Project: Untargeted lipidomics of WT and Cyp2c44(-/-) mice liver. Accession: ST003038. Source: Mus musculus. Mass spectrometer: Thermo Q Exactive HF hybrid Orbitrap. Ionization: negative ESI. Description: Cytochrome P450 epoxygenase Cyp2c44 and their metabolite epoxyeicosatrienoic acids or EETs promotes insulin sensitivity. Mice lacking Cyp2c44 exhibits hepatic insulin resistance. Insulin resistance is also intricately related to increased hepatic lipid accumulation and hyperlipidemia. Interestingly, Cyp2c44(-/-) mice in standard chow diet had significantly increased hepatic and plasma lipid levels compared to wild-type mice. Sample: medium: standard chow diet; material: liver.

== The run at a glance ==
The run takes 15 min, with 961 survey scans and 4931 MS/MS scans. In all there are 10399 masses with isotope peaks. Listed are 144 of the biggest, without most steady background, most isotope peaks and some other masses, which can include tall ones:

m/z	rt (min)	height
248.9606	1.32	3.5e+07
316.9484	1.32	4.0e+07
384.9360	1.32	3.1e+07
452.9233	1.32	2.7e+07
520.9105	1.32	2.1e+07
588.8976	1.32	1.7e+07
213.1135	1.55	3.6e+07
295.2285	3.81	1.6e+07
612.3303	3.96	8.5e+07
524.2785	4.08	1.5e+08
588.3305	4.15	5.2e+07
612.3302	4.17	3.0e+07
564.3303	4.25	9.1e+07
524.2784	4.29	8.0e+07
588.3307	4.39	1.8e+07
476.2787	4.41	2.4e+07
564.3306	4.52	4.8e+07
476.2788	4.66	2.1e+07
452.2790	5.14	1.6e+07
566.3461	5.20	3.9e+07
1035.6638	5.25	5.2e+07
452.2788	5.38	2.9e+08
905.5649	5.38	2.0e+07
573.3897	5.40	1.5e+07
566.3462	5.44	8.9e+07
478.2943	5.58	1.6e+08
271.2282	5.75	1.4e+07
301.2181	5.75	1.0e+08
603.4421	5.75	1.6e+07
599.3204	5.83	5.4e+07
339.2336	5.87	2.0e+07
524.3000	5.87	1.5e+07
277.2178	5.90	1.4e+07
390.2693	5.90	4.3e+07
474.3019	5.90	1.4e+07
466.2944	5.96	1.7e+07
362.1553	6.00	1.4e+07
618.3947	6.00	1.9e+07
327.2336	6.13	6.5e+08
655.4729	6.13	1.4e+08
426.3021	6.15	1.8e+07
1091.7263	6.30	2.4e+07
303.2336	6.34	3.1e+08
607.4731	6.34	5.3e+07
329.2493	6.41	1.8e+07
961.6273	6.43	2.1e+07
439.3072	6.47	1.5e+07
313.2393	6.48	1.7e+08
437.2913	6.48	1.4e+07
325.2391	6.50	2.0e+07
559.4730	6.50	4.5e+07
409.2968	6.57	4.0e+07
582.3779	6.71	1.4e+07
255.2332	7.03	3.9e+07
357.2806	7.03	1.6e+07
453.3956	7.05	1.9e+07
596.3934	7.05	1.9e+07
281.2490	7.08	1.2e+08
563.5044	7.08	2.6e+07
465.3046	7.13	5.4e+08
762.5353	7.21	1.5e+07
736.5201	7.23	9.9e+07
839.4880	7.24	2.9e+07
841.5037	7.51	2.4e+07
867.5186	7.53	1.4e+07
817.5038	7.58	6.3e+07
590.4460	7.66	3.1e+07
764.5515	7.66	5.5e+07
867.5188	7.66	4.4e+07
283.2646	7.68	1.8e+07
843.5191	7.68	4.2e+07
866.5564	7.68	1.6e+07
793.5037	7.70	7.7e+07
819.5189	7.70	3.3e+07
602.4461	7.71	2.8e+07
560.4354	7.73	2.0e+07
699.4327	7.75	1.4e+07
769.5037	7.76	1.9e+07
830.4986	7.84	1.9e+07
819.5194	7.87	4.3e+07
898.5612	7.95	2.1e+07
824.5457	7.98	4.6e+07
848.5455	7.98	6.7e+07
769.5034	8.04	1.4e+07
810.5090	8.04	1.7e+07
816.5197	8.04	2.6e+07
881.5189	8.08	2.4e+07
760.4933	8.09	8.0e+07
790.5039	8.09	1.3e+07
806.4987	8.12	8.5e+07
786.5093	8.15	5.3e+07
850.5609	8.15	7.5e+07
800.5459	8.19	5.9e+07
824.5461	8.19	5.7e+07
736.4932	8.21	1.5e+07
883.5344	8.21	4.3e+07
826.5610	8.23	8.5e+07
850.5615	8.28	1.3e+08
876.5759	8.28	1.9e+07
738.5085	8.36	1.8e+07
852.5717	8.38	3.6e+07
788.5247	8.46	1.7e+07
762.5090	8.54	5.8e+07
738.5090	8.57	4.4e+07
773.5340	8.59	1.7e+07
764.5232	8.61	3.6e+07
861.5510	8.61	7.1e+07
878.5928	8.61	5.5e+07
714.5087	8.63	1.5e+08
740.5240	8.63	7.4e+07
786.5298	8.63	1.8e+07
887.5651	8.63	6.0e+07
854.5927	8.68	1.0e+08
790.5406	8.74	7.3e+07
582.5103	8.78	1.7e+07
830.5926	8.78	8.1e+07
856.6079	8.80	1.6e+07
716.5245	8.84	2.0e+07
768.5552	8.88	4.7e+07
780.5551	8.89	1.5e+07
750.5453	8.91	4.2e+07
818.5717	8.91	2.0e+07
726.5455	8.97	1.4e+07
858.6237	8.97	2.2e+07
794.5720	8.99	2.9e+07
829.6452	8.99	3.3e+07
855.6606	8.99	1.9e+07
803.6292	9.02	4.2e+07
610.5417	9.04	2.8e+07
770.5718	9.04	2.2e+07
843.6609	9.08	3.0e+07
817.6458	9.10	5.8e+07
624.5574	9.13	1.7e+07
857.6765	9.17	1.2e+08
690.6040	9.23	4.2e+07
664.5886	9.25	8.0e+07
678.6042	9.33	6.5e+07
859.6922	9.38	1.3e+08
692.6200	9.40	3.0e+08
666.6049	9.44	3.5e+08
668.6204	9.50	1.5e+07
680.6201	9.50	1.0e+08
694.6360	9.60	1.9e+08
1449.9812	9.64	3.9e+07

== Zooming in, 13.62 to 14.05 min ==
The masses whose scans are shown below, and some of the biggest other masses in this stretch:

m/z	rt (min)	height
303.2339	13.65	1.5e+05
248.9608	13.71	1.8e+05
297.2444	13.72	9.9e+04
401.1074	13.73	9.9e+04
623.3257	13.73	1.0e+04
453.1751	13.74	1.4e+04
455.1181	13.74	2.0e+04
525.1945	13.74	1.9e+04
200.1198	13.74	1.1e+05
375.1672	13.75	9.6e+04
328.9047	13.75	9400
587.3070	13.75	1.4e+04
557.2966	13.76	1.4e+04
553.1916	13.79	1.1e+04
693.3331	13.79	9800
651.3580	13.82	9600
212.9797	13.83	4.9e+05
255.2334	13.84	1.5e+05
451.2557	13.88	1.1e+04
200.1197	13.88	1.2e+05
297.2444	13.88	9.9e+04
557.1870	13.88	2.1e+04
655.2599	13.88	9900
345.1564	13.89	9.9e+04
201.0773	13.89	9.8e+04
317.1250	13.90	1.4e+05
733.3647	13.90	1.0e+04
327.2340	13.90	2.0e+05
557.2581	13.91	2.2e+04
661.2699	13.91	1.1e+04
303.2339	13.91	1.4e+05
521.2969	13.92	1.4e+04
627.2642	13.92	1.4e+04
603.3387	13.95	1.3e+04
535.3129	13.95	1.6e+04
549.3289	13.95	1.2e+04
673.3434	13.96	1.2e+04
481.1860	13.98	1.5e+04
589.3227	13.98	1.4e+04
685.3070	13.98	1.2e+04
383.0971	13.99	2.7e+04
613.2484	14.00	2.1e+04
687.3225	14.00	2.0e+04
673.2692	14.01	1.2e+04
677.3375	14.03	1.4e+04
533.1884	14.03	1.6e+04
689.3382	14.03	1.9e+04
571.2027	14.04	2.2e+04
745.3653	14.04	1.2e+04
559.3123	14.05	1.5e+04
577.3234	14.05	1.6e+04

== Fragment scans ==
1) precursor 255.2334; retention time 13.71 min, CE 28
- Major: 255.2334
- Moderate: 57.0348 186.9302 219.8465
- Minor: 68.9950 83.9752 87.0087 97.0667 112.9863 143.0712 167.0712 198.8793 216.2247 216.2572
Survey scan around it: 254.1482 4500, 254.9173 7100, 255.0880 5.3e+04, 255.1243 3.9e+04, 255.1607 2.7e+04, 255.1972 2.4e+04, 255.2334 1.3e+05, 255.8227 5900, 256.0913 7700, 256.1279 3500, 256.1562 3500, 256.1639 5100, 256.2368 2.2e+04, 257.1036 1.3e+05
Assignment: Fragments: 97.0667 C6H9O-, 57.0348 C3H5O-. Composition C16H31O2-; not identified further. Possibly formed in the source. The spectrum may be mixed.

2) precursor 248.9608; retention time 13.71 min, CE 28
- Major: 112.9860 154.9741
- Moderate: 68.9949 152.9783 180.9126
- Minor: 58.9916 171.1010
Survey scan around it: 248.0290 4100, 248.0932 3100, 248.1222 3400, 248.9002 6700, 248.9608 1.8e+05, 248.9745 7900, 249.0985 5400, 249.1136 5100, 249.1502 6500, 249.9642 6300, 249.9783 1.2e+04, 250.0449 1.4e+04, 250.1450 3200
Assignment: Reads as inorganic or metal-containing ion.

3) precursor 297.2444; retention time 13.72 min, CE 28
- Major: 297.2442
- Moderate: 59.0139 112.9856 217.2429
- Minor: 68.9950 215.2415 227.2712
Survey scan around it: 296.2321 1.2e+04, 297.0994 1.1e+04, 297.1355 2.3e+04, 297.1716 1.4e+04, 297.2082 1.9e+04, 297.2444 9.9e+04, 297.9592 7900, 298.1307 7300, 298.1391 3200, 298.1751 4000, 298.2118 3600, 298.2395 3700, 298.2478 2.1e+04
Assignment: Composition C18H33O3-; not identified further. This scan alone may not settle the call.

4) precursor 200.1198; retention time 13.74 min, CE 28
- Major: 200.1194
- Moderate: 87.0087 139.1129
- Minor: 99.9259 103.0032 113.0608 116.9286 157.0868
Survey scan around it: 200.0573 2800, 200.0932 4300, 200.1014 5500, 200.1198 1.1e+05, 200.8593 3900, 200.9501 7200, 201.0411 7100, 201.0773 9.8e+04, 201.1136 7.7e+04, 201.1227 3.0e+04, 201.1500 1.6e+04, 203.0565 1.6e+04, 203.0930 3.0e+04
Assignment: Fragments with one fitting formula: 139.1129 C9H15O-.

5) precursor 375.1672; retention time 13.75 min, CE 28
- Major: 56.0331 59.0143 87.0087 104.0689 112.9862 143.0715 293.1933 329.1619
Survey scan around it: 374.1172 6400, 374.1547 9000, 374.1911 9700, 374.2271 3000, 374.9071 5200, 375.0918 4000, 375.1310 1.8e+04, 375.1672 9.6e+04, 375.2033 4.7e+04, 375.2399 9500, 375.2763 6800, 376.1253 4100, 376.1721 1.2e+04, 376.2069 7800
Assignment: Losses from the precursor: CH2O2 to 329.1619. Tentative composition C17H27O9-. This scan alone may not settle the call.

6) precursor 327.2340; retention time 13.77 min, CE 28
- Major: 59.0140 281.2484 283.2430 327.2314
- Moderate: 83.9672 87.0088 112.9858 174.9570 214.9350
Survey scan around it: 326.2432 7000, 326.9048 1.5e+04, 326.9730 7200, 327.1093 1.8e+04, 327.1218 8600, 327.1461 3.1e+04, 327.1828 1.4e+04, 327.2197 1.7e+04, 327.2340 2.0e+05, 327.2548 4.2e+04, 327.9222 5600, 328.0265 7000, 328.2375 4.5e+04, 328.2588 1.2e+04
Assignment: Fragments with one fitting formula: 87.0088 C3H3O3-, 59.0140 C2H3O2-.

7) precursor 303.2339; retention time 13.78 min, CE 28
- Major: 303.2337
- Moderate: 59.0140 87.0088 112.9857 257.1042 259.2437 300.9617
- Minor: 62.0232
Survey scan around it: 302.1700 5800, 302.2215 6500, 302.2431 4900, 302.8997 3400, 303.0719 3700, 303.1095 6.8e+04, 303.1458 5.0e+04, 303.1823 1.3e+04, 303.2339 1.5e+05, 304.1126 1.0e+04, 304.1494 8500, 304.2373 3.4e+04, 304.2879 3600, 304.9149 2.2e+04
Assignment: Losses from the precursor: CO2 to 259.2437. Composition C20H31O2-; not identified further. This scan alone may not settle the call.

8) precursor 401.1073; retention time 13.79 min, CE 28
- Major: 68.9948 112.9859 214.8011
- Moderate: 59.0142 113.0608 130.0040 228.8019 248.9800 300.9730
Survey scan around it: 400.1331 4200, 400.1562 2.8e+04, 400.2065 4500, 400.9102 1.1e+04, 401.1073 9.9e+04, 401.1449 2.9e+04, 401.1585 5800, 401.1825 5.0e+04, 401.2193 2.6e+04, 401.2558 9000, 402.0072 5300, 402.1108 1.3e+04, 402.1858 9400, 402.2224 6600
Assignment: Fragments with one fitting formula: 113.0608 C6H9O2-, 59.0142 C2H3O2-. The spectrum may be mixed.

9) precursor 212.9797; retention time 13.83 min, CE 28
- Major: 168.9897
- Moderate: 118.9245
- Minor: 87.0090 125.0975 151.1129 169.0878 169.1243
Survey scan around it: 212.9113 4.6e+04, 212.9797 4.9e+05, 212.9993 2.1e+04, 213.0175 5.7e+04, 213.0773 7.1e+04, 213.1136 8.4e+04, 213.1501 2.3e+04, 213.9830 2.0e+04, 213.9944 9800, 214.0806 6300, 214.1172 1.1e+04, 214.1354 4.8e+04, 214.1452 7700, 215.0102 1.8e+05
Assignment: Losses from the precursor: CO2 to 168.9897. Tentatively PFBA, O=C(O)C(F)(F)C(F)(F)C(F)(F)F (C4HF7O2, [M-H]-).
Ranked candidates for C4HF7O2 [M-H]-:
- 57% PFBA, O=C(O)C(F)(F)C(F)(F)C(F)(F)F
- 43% not listed

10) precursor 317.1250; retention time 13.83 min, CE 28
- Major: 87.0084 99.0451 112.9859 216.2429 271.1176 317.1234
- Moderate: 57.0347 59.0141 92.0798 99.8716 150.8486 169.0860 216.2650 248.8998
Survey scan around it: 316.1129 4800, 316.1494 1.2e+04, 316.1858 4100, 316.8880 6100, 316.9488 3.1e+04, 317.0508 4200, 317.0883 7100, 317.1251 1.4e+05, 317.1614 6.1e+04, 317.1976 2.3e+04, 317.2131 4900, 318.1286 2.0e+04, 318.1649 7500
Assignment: Composition C14H21O8-; not identified further. Another ion of the same compound would help confirm this. The spectrum may be mixed.

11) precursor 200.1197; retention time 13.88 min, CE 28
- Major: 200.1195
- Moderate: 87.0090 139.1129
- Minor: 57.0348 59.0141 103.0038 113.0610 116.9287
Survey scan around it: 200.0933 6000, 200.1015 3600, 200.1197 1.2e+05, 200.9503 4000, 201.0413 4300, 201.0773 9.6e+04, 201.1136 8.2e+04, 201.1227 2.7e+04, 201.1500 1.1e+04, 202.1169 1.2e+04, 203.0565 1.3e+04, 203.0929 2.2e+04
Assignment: Fragments with one fitting formula: 139.1129 C9H15O-.

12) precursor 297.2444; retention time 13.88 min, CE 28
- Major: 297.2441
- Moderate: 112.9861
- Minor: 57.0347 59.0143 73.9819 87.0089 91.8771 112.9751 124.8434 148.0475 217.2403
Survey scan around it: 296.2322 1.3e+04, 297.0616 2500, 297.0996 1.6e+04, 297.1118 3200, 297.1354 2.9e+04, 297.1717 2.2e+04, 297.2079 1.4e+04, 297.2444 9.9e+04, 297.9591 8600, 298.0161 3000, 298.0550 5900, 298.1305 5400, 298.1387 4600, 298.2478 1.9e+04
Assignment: Tentative composition C18H33O3-.

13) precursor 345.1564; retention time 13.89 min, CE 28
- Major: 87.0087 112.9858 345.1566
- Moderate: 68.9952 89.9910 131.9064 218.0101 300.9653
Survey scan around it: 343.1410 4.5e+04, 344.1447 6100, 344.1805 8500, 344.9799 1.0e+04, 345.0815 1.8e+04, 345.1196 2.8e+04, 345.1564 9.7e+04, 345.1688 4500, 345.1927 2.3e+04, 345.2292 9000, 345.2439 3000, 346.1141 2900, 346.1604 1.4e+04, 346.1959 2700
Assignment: Tentative composition C16H25O8-. This scan alone may not settle the call. Some main peaks are unassigned, so the spectrum may be mixed.

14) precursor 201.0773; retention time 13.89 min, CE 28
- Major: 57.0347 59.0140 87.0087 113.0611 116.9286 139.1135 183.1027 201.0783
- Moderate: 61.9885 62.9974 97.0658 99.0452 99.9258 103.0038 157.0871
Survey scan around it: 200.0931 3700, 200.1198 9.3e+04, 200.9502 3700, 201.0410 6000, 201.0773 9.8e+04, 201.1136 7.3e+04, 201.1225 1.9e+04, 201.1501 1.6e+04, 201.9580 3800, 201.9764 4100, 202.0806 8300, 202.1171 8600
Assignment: Tentative composition C9H13O5-. This scan alone may not settle the call. The spectrum may be mixed.

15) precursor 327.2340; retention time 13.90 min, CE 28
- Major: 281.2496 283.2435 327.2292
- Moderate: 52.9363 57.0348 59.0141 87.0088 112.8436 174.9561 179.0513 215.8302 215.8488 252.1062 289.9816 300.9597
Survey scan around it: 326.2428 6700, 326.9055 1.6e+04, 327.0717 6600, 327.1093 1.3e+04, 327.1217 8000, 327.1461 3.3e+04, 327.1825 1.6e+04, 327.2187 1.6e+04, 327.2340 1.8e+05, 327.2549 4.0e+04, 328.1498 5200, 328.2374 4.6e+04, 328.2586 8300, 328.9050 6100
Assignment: Losses from the precursor: CO2 to 283.2435. Fragments with one fitting formula: 87.0088 C3H3O3-, 59.0141 C2H3O2-, 57.0348 C3H5O-.

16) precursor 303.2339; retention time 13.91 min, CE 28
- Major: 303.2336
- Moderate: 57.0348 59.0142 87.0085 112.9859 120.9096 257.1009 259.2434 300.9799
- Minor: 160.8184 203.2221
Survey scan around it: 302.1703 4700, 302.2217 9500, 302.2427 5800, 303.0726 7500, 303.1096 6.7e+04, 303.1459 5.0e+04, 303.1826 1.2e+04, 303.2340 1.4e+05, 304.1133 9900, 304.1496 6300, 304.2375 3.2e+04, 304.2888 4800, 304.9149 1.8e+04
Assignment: Losses from the precursor: CO2 to 259.2434. Tentative composition C20H31O2-. This scan alone may not settle the call. The spectrum may be mixed.

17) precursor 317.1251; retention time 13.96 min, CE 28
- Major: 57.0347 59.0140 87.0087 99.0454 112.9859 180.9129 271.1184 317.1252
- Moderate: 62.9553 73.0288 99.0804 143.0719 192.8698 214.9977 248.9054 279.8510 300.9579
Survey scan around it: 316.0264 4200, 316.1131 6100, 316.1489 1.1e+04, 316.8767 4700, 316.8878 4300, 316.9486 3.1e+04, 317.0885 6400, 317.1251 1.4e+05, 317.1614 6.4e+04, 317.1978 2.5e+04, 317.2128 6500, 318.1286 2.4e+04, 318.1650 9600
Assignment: Losses from the precursor: CH2O2 to 271.1184. Tentative composition C14H21O8-. Another ion of the same compound would help confirm this. The spectrum may be mixed.

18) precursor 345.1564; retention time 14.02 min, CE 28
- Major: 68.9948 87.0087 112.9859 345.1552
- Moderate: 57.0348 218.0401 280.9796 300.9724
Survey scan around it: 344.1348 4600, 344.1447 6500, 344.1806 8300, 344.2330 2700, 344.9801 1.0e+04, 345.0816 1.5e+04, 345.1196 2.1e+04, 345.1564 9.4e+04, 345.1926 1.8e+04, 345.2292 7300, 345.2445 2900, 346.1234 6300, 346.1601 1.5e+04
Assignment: Tentative composition C16H25O8-. This scan alone may not settle the call.

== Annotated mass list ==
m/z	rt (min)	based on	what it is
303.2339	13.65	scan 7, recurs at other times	probably C20H31O2- (perhaps background, or a peak's tail)
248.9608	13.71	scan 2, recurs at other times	probably an inorganic or metal-containing ion (perhaps background, or a peak's tail)
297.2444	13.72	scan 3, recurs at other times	probably C18H33O3- (perhaps background, or a peak's tail)
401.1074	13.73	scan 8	unassigned
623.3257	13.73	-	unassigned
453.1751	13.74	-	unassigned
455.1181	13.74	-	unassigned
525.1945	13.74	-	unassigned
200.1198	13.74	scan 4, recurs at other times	unassigned (perhaps background, or a peak's tail)
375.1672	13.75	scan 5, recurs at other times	tentatively C17H27O9- (perhaps background, or a peak's tail)
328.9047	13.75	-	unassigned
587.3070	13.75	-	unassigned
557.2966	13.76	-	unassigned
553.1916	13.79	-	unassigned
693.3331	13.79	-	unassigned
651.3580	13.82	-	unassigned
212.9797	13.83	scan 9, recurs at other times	tentatively PFBA, C4HF7O2 [M-H]-, usually a lab contaminant (perhaps background, or a peak's tail)
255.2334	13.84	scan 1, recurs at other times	probably C16H31O2- (the spectrum may be mixed) (perhaps background, or a peak's tail)
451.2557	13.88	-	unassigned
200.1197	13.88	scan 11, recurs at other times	unassigned (perhaps background, or a peak's tail)
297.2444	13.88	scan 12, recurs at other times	tentatively C18H33O3- (perhaps background, or a peak's tail)
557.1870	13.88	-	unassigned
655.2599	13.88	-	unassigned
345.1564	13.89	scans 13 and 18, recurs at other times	tentatively C16H25O8- (the spectrum may be mixed) (perhaps background, or a peak's tail)
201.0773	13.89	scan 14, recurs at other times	tentatively C9H13O5- (the spectrum may be mixed) (perhaps background, or a peak's tail)
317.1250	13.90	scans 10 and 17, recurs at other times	probably C14H21O8- (the spectrum may be mixed) (perhaps background, or a peak's tail)
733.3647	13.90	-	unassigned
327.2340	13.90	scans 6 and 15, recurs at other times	unassigned (perhaps background, or a peak's tail)
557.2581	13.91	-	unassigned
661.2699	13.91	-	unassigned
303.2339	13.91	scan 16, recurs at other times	tentatively C20H31O2- (the spectrum may be mixed) (perhaps background, or a peak's tail)
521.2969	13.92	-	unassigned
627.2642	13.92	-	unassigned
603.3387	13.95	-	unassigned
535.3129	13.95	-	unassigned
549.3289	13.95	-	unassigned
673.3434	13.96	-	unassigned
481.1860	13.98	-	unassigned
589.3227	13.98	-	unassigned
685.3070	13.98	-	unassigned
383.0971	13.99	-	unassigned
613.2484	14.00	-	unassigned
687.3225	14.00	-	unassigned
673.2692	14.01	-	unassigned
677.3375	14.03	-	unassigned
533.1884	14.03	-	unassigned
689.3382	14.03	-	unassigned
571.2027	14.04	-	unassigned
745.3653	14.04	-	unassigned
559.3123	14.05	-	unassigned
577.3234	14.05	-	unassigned